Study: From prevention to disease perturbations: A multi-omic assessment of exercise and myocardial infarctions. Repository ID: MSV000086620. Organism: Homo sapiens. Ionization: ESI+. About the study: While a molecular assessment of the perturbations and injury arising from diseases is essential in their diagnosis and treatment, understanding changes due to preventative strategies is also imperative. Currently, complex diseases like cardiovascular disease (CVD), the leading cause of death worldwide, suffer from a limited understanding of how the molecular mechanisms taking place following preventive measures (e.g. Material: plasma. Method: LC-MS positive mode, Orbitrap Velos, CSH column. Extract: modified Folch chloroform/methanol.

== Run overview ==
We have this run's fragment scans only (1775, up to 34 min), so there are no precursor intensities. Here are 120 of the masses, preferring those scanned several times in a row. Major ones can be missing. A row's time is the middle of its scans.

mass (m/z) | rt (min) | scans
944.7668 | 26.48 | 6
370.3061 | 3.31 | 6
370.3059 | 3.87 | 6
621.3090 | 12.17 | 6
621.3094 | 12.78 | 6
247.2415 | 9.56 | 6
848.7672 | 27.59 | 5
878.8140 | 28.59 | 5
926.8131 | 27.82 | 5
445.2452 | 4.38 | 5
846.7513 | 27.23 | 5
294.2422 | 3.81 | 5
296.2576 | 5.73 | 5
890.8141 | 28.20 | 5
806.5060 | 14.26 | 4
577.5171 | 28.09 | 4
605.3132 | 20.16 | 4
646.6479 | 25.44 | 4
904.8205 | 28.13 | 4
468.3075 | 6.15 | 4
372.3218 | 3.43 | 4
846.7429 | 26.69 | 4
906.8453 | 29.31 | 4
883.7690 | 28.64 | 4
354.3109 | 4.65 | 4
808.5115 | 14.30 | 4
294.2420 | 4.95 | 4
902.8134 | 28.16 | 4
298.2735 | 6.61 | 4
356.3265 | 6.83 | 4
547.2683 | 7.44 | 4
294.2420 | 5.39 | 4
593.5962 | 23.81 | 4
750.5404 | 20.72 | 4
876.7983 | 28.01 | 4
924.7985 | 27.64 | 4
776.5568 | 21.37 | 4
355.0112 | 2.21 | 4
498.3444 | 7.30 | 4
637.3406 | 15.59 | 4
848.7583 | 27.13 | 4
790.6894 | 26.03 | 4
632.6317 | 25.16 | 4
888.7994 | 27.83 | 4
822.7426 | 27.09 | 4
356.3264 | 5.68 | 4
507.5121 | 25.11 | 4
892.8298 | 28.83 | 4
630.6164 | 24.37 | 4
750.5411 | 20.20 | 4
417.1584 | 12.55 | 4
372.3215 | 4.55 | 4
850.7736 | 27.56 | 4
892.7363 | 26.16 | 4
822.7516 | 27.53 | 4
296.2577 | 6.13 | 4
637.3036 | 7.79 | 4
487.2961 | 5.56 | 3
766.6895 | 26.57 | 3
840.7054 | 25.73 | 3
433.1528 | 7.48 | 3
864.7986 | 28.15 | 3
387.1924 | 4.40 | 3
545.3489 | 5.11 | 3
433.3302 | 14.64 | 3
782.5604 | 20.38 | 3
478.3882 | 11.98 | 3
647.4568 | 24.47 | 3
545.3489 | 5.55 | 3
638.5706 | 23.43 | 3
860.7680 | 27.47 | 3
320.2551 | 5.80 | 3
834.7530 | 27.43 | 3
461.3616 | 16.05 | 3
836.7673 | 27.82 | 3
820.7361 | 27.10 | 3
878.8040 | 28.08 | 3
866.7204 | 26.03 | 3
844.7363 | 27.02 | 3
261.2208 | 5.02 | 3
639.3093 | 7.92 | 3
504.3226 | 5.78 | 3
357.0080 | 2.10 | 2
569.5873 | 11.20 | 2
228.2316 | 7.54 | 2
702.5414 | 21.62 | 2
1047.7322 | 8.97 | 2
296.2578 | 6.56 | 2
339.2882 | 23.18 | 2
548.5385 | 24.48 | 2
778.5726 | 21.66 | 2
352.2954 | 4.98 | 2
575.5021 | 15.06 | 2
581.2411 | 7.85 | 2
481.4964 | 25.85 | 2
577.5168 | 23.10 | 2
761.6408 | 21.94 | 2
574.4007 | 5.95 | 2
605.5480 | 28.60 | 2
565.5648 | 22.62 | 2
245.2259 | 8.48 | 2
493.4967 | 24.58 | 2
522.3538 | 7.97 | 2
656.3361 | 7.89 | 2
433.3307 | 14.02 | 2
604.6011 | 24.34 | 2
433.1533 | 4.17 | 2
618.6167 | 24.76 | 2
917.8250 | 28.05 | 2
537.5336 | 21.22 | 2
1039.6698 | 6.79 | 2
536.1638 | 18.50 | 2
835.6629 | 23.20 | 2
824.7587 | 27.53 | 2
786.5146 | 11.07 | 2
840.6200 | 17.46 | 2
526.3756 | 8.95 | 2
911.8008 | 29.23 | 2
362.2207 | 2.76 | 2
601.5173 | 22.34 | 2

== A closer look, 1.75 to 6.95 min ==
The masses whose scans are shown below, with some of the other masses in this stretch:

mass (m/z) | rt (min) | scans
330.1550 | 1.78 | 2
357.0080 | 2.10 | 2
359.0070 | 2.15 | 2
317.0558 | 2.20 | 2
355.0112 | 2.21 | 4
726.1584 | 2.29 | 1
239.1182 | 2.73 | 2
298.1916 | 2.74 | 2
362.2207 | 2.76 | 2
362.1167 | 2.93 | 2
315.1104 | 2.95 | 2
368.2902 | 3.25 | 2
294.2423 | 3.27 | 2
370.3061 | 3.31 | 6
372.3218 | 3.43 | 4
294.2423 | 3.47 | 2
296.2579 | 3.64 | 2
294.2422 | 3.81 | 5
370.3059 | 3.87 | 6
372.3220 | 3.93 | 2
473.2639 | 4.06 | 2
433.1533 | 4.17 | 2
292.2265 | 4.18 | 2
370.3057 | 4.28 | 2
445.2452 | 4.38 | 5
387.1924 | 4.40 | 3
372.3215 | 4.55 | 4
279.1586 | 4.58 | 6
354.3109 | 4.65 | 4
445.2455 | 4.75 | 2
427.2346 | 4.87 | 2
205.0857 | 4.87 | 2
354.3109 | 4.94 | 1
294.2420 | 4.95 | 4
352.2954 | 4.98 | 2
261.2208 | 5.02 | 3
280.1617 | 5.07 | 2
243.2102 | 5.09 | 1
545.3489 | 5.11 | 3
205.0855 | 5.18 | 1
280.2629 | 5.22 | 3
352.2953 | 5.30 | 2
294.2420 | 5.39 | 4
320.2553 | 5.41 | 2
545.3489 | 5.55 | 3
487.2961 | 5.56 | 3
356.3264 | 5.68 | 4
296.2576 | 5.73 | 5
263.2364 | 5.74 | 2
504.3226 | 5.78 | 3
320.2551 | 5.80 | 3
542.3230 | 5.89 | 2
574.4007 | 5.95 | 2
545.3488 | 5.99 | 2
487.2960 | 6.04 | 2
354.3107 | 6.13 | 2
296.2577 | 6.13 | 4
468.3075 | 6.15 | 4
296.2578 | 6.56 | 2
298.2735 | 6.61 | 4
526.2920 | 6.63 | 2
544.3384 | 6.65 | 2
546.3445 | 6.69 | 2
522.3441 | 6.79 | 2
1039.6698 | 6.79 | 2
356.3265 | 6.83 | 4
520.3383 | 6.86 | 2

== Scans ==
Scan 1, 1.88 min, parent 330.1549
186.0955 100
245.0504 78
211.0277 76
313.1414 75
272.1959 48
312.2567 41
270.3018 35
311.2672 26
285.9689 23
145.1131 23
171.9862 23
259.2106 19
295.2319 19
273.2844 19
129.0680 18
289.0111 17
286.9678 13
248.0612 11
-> Unknown.

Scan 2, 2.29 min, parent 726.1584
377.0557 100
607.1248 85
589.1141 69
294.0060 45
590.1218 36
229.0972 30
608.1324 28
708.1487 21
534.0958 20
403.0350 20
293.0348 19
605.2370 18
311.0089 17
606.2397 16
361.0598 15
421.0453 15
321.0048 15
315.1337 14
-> Neutral losses: H2O to 708.1487.

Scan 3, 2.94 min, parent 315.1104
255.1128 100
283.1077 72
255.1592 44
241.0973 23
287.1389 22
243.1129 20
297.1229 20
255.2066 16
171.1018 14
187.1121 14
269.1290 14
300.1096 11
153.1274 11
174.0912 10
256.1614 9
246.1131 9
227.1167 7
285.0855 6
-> Neutral losses: C2H8NO4P to 174.0912. Fragments with one fitting formula: 171.1018 C9H15O3+, 153.1274 C10H17O+.

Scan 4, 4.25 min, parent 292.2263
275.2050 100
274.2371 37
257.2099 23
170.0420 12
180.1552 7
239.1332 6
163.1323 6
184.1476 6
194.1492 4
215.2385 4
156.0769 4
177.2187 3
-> Best ion formula, uncertain: C18H30NO2+. Much of the strong signal is not assigned to this ion.

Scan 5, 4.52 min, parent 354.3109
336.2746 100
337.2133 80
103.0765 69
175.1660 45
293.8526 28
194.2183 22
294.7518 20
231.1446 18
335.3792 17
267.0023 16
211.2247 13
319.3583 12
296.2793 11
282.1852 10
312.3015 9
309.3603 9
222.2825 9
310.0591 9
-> Likely siloxane background ion. This scan alone may not settle the call. (p = 0.93)

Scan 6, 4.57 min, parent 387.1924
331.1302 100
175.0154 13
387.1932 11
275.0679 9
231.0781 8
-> Neutral losses: C4H8 to 331.1302. Formula candidates: C19H32O6P+ 0.37.

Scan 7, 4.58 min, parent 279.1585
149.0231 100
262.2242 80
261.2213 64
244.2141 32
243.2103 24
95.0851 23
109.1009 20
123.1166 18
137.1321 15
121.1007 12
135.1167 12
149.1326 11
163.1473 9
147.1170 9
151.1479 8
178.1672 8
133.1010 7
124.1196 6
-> Likely formula C16H22O4 ([M+H]+, ion C16H23O4+). (p = 0.84).
Possible structures for C16H22O4 [M+H]+ (probability): Dibutyl phthalate, CCCCOC(=O)c1ccccc1C(=O)OCCCC: 0.14; Diisobutyl phthalate, CC(C)COC(=O)c1ccccc1C(=O)OCC(C)C: 0.11; MEHP, CCCCC(CC)COC(=O)c1ccccc1C(=O)O: 0.04; Octyl hydrogen phthalate, CCCCCCCCOC(=O)c1ccccc1C(=O)O: 0.03; not listed: 0.68
Peaks: 95.0851: C7H11+; 109.1009: C8H13+; 121.1007: C9H13+; 123.1166: C9H15+; 133.1010: C10H13+; 135.1167: C10H15+; 137.1321: C10H17+; 147.1170: C11H15+; 149.0231: C8H5O3+; 149.1326: C11H17+; 151.1479: C11H19+; 163.1473: C12H19+

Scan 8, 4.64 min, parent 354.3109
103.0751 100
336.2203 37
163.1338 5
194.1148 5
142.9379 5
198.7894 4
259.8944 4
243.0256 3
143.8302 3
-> Likely siloxane background ion. This scan alone may not settle the call. (p = 0.93)

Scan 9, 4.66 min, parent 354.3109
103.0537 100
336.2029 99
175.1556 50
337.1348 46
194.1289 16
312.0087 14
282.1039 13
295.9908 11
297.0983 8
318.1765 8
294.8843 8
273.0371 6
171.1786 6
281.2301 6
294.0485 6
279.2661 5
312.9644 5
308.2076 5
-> Likely siloxane background ion. This scan alone may not settle the call. (p = 0.93)

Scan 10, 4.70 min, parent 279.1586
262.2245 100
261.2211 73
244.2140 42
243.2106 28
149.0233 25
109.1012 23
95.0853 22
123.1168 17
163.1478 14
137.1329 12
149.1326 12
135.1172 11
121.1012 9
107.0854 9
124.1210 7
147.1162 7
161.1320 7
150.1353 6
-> Likely formula C16H22O4 ([M+H]+, ion C16H23O4+).

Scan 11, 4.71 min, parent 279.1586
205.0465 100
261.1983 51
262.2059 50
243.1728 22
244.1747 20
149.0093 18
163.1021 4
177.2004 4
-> Ion formula C16H23O4+; adduct and structure open. This scan alone may not settle the call. Much of the strong signal is not assigned to this ion.

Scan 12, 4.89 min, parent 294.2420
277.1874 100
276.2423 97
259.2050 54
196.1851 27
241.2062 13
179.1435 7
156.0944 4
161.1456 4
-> Best ion formula, uncertain: C18H32NO2+. Much of the strong signal is not assigned to this ion.

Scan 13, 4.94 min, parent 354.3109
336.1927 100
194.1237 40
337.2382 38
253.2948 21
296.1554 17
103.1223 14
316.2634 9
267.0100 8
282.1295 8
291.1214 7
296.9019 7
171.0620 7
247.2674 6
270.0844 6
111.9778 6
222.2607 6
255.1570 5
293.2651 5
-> Best ion formula, uncertain: C20H40N3O2+. This scan alone may not settle the call. Much of the strong signal is not assigned to this ion.

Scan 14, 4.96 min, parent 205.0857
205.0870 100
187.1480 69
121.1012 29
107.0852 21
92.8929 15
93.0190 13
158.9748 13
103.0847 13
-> Fragments with one fitting formula: 107.0852 C8H11+.

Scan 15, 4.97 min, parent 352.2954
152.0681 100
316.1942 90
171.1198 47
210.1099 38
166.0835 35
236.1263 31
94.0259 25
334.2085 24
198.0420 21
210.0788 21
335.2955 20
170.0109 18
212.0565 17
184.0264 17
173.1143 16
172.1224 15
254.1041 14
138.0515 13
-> Best ion formula, uncertain: C20H38N3O2+. This scan alone may not settle the call.

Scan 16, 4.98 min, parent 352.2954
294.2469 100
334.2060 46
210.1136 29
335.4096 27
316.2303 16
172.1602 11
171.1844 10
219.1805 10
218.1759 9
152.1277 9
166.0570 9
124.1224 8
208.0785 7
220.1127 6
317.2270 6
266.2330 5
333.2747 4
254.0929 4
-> Best ion formula, uncertain: C20H38N3O2+. This scan alone may not settle the call. Much of the strong signal is not assigned to this ion.

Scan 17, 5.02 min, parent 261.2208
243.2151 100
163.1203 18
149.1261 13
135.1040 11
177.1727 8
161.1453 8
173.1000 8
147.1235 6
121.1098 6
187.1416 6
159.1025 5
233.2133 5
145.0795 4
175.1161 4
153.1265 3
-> Ion formula C18H29O+; adduct and structure open. This scan alone may not settle the call. Much of the strong signal is not assigned to this ion.

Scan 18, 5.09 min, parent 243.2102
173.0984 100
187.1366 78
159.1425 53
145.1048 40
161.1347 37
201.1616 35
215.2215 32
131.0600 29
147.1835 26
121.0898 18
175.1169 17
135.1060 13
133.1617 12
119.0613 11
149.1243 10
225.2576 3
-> Best ion formula, uncertain: C18H27+. This ion alone may not settle the call. Much of the strong signal is not assigned to this ion.

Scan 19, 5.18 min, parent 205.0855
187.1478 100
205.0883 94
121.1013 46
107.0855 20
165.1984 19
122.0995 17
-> Best ion formula, uncertain: C12H13O3+. This scan alone may not settle the call.

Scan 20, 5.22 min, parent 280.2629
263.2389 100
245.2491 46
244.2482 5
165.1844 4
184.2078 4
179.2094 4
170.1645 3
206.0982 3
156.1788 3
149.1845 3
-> Ion formula C18H34NO+; adduct and structure open. This scan alone may not settle the call.

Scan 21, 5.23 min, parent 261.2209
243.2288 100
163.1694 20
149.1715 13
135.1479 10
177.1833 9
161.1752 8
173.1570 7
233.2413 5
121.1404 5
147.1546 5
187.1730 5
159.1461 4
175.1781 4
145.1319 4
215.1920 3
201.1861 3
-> Best ion formula, uncertain: C18H29O+. This scan alone may not settle the call. Much of the strong signal is not assigned to this ion.

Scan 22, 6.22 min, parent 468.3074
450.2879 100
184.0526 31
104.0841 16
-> Ion formula C22H47NO7P+; adduct and structure open. This scan alone may not settle the call. Much of the strong signal is not assigned to this ion.

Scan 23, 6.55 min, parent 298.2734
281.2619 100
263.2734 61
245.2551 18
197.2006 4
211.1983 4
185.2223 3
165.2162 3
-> Best ion formula, uncertain: C18H36NO2+. This scan alone may not settle the call. Much of the strong signal is not assigned to this ion.

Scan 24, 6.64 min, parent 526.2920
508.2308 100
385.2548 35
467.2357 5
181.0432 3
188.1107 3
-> Ion formula C27H45NO7P+; adduct and structure open. This scan alone may not settle the call. Much of the strong signal is not assigned to this ion.

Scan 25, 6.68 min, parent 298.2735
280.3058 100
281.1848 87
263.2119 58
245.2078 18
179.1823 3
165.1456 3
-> Best ion formula, uncertain: C18H36NO2+. Much of the strong signal is not assigned to this ion.

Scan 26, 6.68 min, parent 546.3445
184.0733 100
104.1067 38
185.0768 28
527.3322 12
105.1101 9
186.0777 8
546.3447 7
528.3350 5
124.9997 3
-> A weak lead: LPC 20:4, C28H50NO7P, [M+H]+. What was isolated is the M+2 isotope of that ion. (p = 0.64)

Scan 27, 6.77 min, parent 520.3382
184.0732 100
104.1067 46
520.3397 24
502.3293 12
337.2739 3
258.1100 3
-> Level 3: LPC 18:2 | C26H50NO7P | [M+H]+.
Peaks: 104.1067: C5H14NO+; 184.0732: C5H15NO4P+; 502.3293: C26H49NO6P+; 520.3397: C26H51NO7P+ (precursor)

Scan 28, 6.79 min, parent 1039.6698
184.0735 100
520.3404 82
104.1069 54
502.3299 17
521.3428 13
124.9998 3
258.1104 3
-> Comes out with scan 27, and together they fit one molecule, C26H50NO7P, as [M+H]+ there and [2M+H]+ here. So this ion is probably C52H101N2O14P2+.
Peaks: 104.1069: C5H14NO+; 184.0735: C5H15NO4P+

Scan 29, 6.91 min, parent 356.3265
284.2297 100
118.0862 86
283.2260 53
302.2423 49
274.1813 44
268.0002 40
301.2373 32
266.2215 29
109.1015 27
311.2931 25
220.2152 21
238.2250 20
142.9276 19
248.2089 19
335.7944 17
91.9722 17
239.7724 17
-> Fragments with one fitting formula: 118.0862 C5H12NO2+, 109.1015 C8H13+.

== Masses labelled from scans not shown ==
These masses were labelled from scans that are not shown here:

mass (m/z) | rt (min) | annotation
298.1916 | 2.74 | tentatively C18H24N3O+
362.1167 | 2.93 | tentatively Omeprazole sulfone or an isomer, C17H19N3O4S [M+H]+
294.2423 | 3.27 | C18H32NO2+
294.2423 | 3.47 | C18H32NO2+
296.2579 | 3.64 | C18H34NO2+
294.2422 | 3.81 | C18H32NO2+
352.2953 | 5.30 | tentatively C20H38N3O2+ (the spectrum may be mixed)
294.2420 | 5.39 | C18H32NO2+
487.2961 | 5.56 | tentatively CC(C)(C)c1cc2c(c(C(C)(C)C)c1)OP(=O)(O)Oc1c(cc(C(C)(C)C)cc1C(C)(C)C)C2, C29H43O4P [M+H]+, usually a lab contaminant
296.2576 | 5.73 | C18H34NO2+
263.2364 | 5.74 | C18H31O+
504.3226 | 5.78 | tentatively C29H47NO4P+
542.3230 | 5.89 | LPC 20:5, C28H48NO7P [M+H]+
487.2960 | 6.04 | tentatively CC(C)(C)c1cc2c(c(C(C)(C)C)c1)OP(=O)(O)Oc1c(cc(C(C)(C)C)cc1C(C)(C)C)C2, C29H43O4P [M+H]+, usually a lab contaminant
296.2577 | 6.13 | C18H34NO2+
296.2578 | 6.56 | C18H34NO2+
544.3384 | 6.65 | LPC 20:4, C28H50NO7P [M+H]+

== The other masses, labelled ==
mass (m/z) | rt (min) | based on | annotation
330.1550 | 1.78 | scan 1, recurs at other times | unassigned (perhaps background, or a peak's tail)
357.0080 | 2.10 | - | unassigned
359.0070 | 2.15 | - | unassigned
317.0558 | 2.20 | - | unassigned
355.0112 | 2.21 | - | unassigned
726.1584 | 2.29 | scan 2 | unassigned
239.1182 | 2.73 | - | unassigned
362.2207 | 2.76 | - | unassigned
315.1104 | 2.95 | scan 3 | unassigned
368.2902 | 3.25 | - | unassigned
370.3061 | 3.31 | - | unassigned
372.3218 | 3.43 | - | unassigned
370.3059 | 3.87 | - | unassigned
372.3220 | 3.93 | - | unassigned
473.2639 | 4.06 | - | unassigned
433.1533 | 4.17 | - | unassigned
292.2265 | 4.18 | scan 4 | tentatively C18H30NO2+ (the spectrum may be mixed)
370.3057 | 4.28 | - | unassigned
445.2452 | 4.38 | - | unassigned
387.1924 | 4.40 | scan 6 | unassigned
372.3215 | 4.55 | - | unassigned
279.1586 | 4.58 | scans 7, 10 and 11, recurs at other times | probably C16H22O4 [M+H]+ (perhaps background, or a peak's tail)
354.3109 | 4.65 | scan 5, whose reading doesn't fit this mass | unassigned
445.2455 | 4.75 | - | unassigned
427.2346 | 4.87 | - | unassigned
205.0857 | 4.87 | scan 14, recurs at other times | unassigned (perhaps background, or a peak's tail)
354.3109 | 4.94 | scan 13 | tentatively C20H40N3O2+ (the spectrum may be mixed)
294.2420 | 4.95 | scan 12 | tentatively C18H32NO2+ (the spectrum may be mixed)
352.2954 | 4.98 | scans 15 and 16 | tentatively C20H38N3O2+
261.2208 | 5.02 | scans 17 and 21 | probably C18H29O+ (the spectrum may be mixed)
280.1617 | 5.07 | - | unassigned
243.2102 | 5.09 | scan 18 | tentatively C18H27+ (the spectrum may be mixed)
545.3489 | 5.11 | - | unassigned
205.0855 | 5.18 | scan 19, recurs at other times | tentatively C12H13O3+ (perhaps background, or a peak's tail)
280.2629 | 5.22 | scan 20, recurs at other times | probably C18H34NO+ (perhaps background, or a peak's tail)
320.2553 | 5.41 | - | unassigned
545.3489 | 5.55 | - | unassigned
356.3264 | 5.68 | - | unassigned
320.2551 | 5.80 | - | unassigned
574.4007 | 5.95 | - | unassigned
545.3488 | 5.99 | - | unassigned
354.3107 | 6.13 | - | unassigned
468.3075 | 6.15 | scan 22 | probably C22H47NO7P+ (the spectrum may be mixed)
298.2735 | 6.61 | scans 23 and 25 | tentatively C18H36NO2+ (the spectrum may be mixed)
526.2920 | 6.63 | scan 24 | probably C27H45NO7P+ (the spectrum may be mixed)
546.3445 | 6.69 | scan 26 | perhaps an isotope peak of C28H51NO7P+
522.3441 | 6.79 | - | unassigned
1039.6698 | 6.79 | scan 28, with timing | probably [2M+H]+ of the molecule that gives 520.3383 (LPC 18:2)
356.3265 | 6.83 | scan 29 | unassigned
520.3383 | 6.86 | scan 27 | LPC 18:2, C26H50NO7P [M+H]+

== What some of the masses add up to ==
- At 6.86 min, 2 masses probably come from one molecule, LPC 18:2 (C26H50NO7P): 520.3383 [M+H]+ and 1039.6698 [2M+H]+.